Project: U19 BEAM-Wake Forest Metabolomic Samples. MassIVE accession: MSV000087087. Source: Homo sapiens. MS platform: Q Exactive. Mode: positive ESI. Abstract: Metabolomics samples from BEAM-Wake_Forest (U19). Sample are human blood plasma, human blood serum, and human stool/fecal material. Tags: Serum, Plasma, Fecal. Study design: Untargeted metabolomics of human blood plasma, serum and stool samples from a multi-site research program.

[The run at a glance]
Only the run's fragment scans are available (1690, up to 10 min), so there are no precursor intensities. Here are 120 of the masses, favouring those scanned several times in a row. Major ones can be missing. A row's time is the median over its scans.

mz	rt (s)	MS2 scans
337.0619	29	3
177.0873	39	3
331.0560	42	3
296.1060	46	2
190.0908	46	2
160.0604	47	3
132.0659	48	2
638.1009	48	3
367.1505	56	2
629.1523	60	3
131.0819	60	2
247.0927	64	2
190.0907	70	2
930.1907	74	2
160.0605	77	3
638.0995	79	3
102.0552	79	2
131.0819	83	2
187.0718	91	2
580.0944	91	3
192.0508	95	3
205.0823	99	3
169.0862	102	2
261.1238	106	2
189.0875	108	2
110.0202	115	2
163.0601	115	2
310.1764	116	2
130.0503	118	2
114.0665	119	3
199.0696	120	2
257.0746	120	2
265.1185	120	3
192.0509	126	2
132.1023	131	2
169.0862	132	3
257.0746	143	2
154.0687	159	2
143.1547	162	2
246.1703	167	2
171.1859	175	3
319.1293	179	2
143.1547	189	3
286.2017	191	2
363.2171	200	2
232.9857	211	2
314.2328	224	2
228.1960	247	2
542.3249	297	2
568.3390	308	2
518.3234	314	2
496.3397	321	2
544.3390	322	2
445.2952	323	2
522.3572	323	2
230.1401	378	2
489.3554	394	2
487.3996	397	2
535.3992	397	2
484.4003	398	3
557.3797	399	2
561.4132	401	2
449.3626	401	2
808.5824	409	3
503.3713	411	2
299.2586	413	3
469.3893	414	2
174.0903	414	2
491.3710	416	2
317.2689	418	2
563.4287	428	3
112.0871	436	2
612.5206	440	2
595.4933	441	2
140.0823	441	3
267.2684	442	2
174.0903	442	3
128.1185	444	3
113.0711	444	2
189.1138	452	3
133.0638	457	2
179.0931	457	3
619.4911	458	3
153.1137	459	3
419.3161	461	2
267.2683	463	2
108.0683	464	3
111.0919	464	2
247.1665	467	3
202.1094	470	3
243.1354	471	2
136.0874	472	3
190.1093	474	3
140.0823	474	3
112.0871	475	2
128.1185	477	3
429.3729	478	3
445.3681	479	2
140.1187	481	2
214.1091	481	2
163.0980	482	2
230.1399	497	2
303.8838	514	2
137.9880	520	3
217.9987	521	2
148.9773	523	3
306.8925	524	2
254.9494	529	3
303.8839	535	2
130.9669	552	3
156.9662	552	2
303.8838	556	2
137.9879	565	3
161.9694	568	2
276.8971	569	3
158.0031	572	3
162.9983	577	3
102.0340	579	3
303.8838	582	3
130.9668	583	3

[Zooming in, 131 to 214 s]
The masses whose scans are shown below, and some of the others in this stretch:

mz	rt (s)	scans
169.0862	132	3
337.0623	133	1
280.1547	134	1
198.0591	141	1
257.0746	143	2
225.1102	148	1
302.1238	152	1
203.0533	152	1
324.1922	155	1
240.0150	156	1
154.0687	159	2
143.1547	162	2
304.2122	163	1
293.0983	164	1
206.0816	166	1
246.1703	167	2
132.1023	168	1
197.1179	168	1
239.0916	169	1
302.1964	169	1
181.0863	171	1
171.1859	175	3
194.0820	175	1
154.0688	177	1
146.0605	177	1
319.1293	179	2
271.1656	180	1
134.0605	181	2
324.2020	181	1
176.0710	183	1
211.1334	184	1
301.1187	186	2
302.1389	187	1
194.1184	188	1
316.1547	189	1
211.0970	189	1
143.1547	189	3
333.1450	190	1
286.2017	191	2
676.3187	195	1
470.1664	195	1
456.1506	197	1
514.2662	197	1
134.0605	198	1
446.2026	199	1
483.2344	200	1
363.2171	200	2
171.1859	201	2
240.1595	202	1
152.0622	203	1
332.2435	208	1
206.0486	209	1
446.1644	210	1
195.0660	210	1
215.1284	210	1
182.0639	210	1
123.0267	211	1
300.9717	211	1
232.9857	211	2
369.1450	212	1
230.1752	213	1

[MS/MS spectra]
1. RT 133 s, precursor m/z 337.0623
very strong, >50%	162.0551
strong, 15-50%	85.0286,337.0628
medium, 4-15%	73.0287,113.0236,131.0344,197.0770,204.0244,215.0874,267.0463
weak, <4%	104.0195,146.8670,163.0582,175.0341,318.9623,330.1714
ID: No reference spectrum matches. No confident formula. Small ions: 131.0344 C5H7O4+, 113.0236 C5H5O3+, 85.0286 C4H5O2+, 73.0287 C3H5O2+.

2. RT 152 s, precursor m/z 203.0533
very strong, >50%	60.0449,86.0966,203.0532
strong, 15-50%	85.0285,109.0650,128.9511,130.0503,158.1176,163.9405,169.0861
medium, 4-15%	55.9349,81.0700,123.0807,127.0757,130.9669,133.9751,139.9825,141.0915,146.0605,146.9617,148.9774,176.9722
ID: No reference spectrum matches. No confident formula. Small ions: 130.0503 C5H8NO3+, 85.0285 C4H5O2+, 60.0449 C2H6NO+.

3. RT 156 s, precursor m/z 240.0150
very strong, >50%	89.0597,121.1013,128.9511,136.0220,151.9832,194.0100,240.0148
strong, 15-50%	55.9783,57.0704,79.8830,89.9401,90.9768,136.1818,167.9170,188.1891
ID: Likely formula C10H9NO2S2 ([M+H]+, ion C10H10NO2S2+).

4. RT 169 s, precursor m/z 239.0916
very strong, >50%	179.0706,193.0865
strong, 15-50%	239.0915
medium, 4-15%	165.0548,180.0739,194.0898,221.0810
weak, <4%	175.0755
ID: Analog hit: 3-hydroxy-4,6-nonadienoic acid | CCC=CC=CC(O)CC(=O)O | [M+H-H2O]+ | delta +86.0004 | +C3H2O3. That gives C12H15O5+. Treat the relationship as a lead only.
Peak formulas, by exact mass:
- 165.0548 C9H9O3+
- 179.0706 C10H11O3+
- 193.0865 C11H13O3+
- 221.0810 C12H13O4+
- 239.0915 C12H15O5+ precursor

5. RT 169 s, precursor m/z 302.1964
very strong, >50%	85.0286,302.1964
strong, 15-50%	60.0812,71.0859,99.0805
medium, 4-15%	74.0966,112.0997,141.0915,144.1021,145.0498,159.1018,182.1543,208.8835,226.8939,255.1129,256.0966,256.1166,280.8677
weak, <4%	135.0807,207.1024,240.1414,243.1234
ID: CAR 8:1;O, C15H27NO5, [M+H]+; acylcarnitine by its class-specific fragments. Only the carbons, unsaturation and extra oxygens of the chain are known.
Peak formulas, by exact mass:
- 60.0812 C3H10N+
- 71.0859 C5H11+
- 74.0966 C4H12N+
- 85.0286 C4H5O2+
- 99.0805 C6H11O+
- 141.0915 C8H13O2+
- 144.1021 C7H14NO2+
- 145.0498 C6H9O4+
- 159.1018 C8H15O3+
- 182.1543 C11H20NO+
- 243.1234 C12H19O5+
- 302.1964 C15H28NO5+ precursor

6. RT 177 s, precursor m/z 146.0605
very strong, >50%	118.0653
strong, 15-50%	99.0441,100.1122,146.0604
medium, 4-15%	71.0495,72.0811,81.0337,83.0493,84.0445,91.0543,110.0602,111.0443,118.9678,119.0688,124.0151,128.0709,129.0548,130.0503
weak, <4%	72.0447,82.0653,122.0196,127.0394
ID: Composition C9H8NO+; not identified further. Estimated probability 0.90.
Peak formulas, by exact mass:
- 81.0337 C5H5O+
- 91.0543 C7H7+
- 118.0653 C8H8N+
- 146.0604 C9H8NO+ precursor

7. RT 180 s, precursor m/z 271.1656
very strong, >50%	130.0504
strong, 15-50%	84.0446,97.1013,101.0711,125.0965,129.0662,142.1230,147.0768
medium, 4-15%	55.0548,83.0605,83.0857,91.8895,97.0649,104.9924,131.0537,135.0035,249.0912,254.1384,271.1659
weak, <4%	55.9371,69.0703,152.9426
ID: Likely formula C13H22N2O4 ([M+H]+, ion C13H23N2O4+). Estimated probability 0.90. Class: Carboxylic acids and derivatives.
Peak formulas, by exact mass:
- 55.0548 C4H7+
- 83.0605 C4H7N2+
- 83.0857 C6H11+
- 84.0446 C4H6NO+
- 97.0649 C6H9O+
- 97.1013 C7H13+
- 101.0711 C4H9N2O+
- 125.0965 C8H13O+
- 129.0662 C5H9N2O2+
- 130.0504 C5H8NO3+
- 142.1230 C8H16NO+
- 147.0768 C5H11N2O3+
- 254.1384 C13H20NO4+
- 271.1659 C13H23N2O4+ precursor

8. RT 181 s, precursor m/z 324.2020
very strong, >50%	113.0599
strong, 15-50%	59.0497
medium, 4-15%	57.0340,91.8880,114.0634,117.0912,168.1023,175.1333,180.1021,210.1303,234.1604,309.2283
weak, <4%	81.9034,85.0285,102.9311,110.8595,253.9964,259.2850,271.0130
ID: Likely formula C14H26O7 ([M+NH4]+, ion C14H30NO7+). Estimated probability 0.95.
Peak formulas, by exact mass:
- 57.0340 C3H5O+
- 59.0497 C3H7O+
- 113.0599 C6H9O2+
- 117.0912 C6H13O2+
- 168.1023 C9H14NO2+
- 175.1333 C9H19O3+

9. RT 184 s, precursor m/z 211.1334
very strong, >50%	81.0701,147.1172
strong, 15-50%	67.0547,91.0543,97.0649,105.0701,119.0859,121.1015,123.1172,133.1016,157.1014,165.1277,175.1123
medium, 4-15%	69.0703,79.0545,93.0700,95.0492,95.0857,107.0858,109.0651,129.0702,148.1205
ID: A weak lead: FA 12:2;O2, C12H20O4, [M+H-H2O]+. Estimated probability 0.51.
Peak formulas, by exact mass:
- 67.0547 C5H7+
- 69.0703 C5H9+
- 79.0545 C6H7+
- 81.0701 C6H9+
- 91.0543 C7H7+
- 93.0700 C7H9+
- 95.0492 C6H7O+
- 95.0857 C7H11+
- 97.0649 C6H9O+
- 105.0701 C8H9+
- 107.0858 C8H11+
- 109.0651 C7H9O+
- 119.0859 C9H11+
- 121.1015 C9H13+
- 123.1172 C9H15+
- 129.0702 C10H9+
- 133.1016 C10H13+
- 147.1172 C11H15+
- 157.1014 C12H13+
- 165.1277 C11H17O+
- 175.1123 C12H15O+

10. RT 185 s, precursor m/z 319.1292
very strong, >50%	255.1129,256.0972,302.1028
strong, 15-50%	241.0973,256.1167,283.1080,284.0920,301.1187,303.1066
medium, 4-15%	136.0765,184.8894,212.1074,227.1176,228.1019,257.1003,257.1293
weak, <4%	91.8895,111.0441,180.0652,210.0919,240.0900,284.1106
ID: Likely formula C16H18N2O5 ([M+H]+, ion C16H19N2O5+). Estimated probability 0.89.
Peak formulas, by exact mass:
- 136.0765 C8H10NO+
- 212.1074 C14H14NO+
- 227.1176 C14H15N2O+
- 228.1019 C14H14NO2+
- 241.0973 C14H13N2O2+
- 255.1129 C15H15N2O2+
- 256.0972 C15H14NO3+
- 257.1293 C15H17N2O2+
- 283.1080 C16H15N2O3+
- 284.0920 C16H14NO4+
- 301.1187 C16H17N2O4+
- 302.1028 C16H16NO5+
Candidates for C16H18N2O5 [M+H]+, with the chance of each:
- C=CC1=C(C)C(=O)NC1=CC1(O)NC(=O)C(CCC(=O)O)=C1C 0.16
- C=CC1=C(C)C(=O)NC1(O)C=C1NC(=O)C(CCC(=O)O)=C1C 0.15
- C=CC1=C(C)C(O)(C=C2NC(=O)C(CCC(=O)O)=C2C)NC1=O 0.12
- C=CC1=C(C)C(=CC2(O)NC(=O)C(CCC(=O)O)=C2C)NC1=O 0.12
- none of these 0.45

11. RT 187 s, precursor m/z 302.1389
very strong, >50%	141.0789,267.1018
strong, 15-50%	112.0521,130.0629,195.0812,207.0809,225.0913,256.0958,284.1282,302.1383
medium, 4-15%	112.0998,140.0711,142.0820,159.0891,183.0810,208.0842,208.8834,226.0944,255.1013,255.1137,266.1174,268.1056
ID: Likely formula C17H19NO4 ([M+H]+, ion C17H20NO4+). Estimated probability 0.90.
Peak formulas, by exact mass:
- 140.0711 C7H10NO2+
- 183.0810 C13H11O+
- 195.0812 C14H11O+
- 207.0809 C15H11O+
- 225.0913 C15H13O2+
- 255.1013 C16H15O3+
- 266.1174 C17H16NO2+
- 267.1018 C17H15O3+
- 284.1282 C17H18NO3+
- 302.1383 C17H20NO4+ precursor

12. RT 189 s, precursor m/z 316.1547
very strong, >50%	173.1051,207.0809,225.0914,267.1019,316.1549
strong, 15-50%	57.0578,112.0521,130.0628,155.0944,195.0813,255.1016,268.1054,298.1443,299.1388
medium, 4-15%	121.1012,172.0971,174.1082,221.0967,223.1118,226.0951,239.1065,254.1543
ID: Composition C18H22NO4+; not identified further. Estimated probability 0.99.
Peak formulas, by exact mass:
- 121.1012 C9H13+
- 172.0971 C8H14NO3+
- 195.0813 C14H11O+
- 207.0809 C15H11O+
- 221.0967 C16H13O+
- 223.1118 C16H15O+
- 225.0914 C15H13O2+
- 239.1065 C16H15O2+
- 254.1543 C17H20NO+
- 255.1016 C16H15O3+
- 267.1019 C17H15O3+
- 298.1443 C18H20NO3+
- 316.1549 C18H22NO4+ precursor

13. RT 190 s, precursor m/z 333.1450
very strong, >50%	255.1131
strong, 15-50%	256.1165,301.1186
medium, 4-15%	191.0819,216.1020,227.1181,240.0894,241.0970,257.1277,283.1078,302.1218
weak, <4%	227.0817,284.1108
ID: Likely formula C17H20N2O5 ([M+H]+, ion C17H21N2O5+). Estimated probability 0.94.
Peak formulas, by exact mass:
- 191.0819 C10H11N2O2+
- 216.1020 C13H14NO2+
- 227.1181 C14H15N2O+
- 241.0970 C14H13N2O2+
- 255.1131 C15H15N2O2+
- 283.1078 C16H15N2O3+
- 301.1186 C16H17N2O4+

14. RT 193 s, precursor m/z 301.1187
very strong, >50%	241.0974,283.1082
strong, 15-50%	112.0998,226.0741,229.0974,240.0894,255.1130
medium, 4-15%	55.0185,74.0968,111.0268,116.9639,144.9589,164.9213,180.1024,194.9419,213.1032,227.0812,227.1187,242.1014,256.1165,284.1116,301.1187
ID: Composition C16H17N2O4+; not identified further. Estimated probability 1.00.
Peak formulas, by exact mass:
- 55.0185 C3H3O+
- 180.1024 C10H14NO2+
- 213.1032 C13H13N2O+
- 226.0741 C13H10N2O2+•
- 227.0812 C13H11N2O2+
- 227.1187 C14H15N2O+
- 229.0974 C13H13N2O2+
- 240.0894 C14H12N2O2+•
- 241.0974 C14H13N2O2+
- 255.1130 C15H15N2O2+
- 283.1082 C16H15N2O3+
- 301.1187 C16H17N2O4+ precursor

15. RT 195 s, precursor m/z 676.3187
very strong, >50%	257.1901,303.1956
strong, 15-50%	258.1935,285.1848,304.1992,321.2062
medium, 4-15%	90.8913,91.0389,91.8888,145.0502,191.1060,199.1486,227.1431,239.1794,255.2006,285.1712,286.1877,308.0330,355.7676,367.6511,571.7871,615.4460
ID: Likely formula C31H46O15 ([M+NH4]+, ion C31H50NO15+). Estimated probability 0.96.
Peak formulas, by exact mass:
- 91.0389 C3H7O3+
- 145.0502 C6H9O4+
- 199.1486 C15H19+
- 227.1431 C16H19O+
- 239.1794 C18H23+
- 257.1901 C18H25O+
- 285.1848 C19H25O2+
- 303.1956 C19H27O3+
- 321.2062 C19H29O4+

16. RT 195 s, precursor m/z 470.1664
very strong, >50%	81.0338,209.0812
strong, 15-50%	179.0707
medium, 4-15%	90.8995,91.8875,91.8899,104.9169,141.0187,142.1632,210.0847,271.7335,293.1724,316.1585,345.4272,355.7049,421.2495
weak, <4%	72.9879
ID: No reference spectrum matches. No confident formula. Small ions: 141.0187 C6H5O4+, 81.0338 C5H5O+.

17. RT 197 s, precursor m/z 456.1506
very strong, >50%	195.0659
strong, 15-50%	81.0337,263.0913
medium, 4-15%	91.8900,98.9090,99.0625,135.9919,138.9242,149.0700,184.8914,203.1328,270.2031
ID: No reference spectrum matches. Formula candidates: C20H26NO11+ 0.73. If right, neutral C20H22O11, [M+NH4]+. Assuming C20H26NO11+: assigned ions: 263.0913 C14H15O5+, 195.0659 C10H11O4+, 81.0337 C5H5O+.

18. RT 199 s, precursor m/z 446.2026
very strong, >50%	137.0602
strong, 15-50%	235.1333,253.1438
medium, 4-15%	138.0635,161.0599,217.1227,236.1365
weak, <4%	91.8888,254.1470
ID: Likely formula C20H28O10 ([M+NH4]+, ion C20H32NO10+). Estimated probability 0.99.
Peak formulas, by exact mass:
- 137.0602 C8H9O2+
- 161.0599 C10H9O2+
- 217.1227 C14H17O2+
- 235.1333 C14H19O3+
- 253.1438 C14H21O4+

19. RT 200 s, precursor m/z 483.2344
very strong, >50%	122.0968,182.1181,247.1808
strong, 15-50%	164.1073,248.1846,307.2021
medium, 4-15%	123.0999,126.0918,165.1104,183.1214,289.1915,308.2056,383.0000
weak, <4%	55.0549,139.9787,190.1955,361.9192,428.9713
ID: Tentative composition C23H35N2O9+. Another ion of the same compound would help confirm this. Estimated probability 0.63.
Peak formulas, by exact mass:
- 122.0968 C8H12N+
- 126.0918 C7H12NO+
- 164.1073 C10H14NO+
- 182.1181 C10H16NO2+
- 247.1808 C15H23N2O+
- 289.1915 C17H25N2O2+
- 307.2021 C17H27N2O3+

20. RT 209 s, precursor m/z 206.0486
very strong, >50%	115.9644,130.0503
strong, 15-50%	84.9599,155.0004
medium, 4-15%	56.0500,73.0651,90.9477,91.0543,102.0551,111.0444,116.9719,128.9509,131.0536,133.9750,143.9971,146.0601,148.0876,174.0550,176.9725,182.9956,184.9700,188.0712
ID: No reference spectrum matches. No confident formula. Small ions: 130.0503 C5H8NO3+, 111.0444 C6H7O2+, 102.0551 C4H8NO2+, 91.0543 C7H7+, 73.0651 C4H9O+, 56.0500 C3H6N+.

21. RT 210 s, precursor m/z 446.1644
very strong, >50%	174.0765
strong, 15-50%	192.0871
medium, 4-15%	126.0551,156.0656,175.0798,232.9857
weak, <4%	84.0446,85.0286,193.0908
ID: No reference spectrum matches. No confident formula. Small ions: 174.0765 C7H12NO4+, 156.0656 C7H10NO3+, 126.0551 C6H8NO2+.

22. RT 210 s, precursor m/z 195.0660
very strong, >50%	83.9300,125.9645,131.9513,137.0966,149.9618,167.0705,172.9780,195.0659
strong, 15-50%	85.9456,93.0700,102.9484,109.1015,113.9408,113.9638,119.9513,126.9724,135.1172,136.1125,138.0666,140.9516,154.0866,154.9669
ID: Tentative composition C10H11O4+. This spectrum alone may not be enough to confirm it. Some main peaks are unassigned, so the spectrum may be mixed.

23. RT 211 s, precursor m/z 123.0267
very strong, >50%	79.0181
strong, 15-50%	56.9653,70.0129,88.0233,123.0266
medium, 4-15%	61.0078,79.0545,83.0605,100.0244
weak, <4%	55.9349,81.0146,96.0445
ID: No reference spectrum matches. No confident formula.

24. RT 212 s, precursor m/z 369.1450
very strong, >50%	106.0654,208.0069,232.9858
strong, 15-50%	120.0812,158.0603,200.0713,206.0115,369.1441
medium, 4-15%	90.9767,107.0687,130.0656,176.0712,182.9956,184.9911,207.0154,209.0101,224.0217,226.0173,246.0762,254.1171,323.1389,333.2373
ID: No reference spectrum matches. No confident formula. Mass differences fit CH2O2 to 323.1389. Small ions: 130.0656 C9H8N+, 120.0812 C8H10N+, 106.0654 C7H8N+.

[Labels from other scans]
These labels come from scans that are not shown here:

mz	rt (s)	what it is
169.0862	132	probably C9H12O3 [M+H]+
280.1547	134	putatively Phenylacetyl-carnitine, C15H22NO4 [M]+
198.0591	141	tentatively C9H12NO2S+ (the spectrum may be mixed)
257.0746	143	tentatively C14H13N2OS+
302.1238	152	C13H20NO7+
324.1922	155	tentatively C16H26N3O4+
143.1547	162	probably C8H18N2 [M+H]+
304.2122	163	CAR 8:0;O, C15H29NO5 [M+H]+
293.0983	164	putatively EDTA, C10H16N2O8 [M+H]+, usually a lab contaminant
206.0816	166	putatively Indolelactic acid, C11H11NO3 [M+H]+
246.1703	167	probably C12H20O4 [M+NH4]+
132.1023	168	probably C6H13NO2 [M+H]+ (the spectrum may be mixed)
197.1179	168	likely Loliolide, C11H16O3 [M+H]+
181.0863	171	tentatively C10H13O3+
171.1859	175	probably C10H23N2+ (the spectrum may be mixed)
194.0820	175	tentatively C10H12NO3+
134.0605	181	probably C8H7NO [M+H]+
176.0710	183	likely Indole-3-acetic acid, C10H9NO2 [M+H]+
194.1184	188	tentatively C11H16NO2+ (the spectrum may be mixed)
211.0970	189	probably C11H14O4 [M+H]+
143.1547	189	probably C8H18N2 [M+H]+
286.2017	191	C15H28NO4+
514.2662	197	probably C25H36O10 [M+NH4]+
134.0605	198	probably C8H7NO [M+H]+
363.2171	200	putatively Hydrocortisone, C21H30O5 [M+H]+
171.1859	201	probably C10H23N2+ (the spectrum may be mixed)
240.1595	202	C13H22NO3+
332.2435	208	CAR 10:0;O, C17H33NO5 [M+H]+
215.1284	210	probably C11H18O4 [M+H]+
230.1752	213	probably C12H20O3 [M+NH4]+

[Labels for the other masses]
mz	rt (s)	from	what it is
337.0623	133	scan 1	unassigned
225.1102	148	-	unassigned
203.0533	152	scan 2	unassigned
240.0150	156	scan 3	probably C10H9NO2S2 [M+H]+
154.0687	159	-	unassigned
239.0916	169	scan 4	C12H15O5+
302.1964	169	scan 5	CAR 8:1;O, C15H27NO5 [M+H]+
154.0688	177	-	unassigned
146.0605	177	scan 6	C9H8NO+
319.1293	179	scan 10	probably C16H18N2O5 [M+H]+
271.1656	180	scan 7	probably C13H22N2O4 [M+H]+
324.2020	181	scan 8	probably C14H26O7 [M+NH4]+
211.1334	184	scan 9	tentatively FA 12:2;O2, C12H20O4 [M+H-H2O]+
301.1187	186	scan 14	C16H17N2O4+
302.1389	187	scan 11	probably C17H19NO4 [M+H]+
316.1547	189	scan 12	C18H22NO4+
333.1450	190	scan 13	probably C17H20N2O5 [M+H]+
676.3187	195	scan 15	probably C31H46O15 [M+NH4]+
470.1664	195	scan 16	unassigned
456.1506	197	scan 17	unassigned
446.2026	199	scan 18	probably C20H28O10 [M+NH4]+
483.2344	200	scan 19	tentatively C23H35N2O9+
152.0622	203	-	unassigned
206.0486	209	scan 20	unassigned
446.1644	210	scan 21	unassigned
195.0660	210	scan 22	tentatively C10H11O4+ (the spectrum may be mixed)
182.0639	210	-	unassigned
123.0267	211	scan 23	unassigned
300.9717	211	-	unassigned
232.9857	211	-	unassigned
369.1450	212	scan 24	unassigned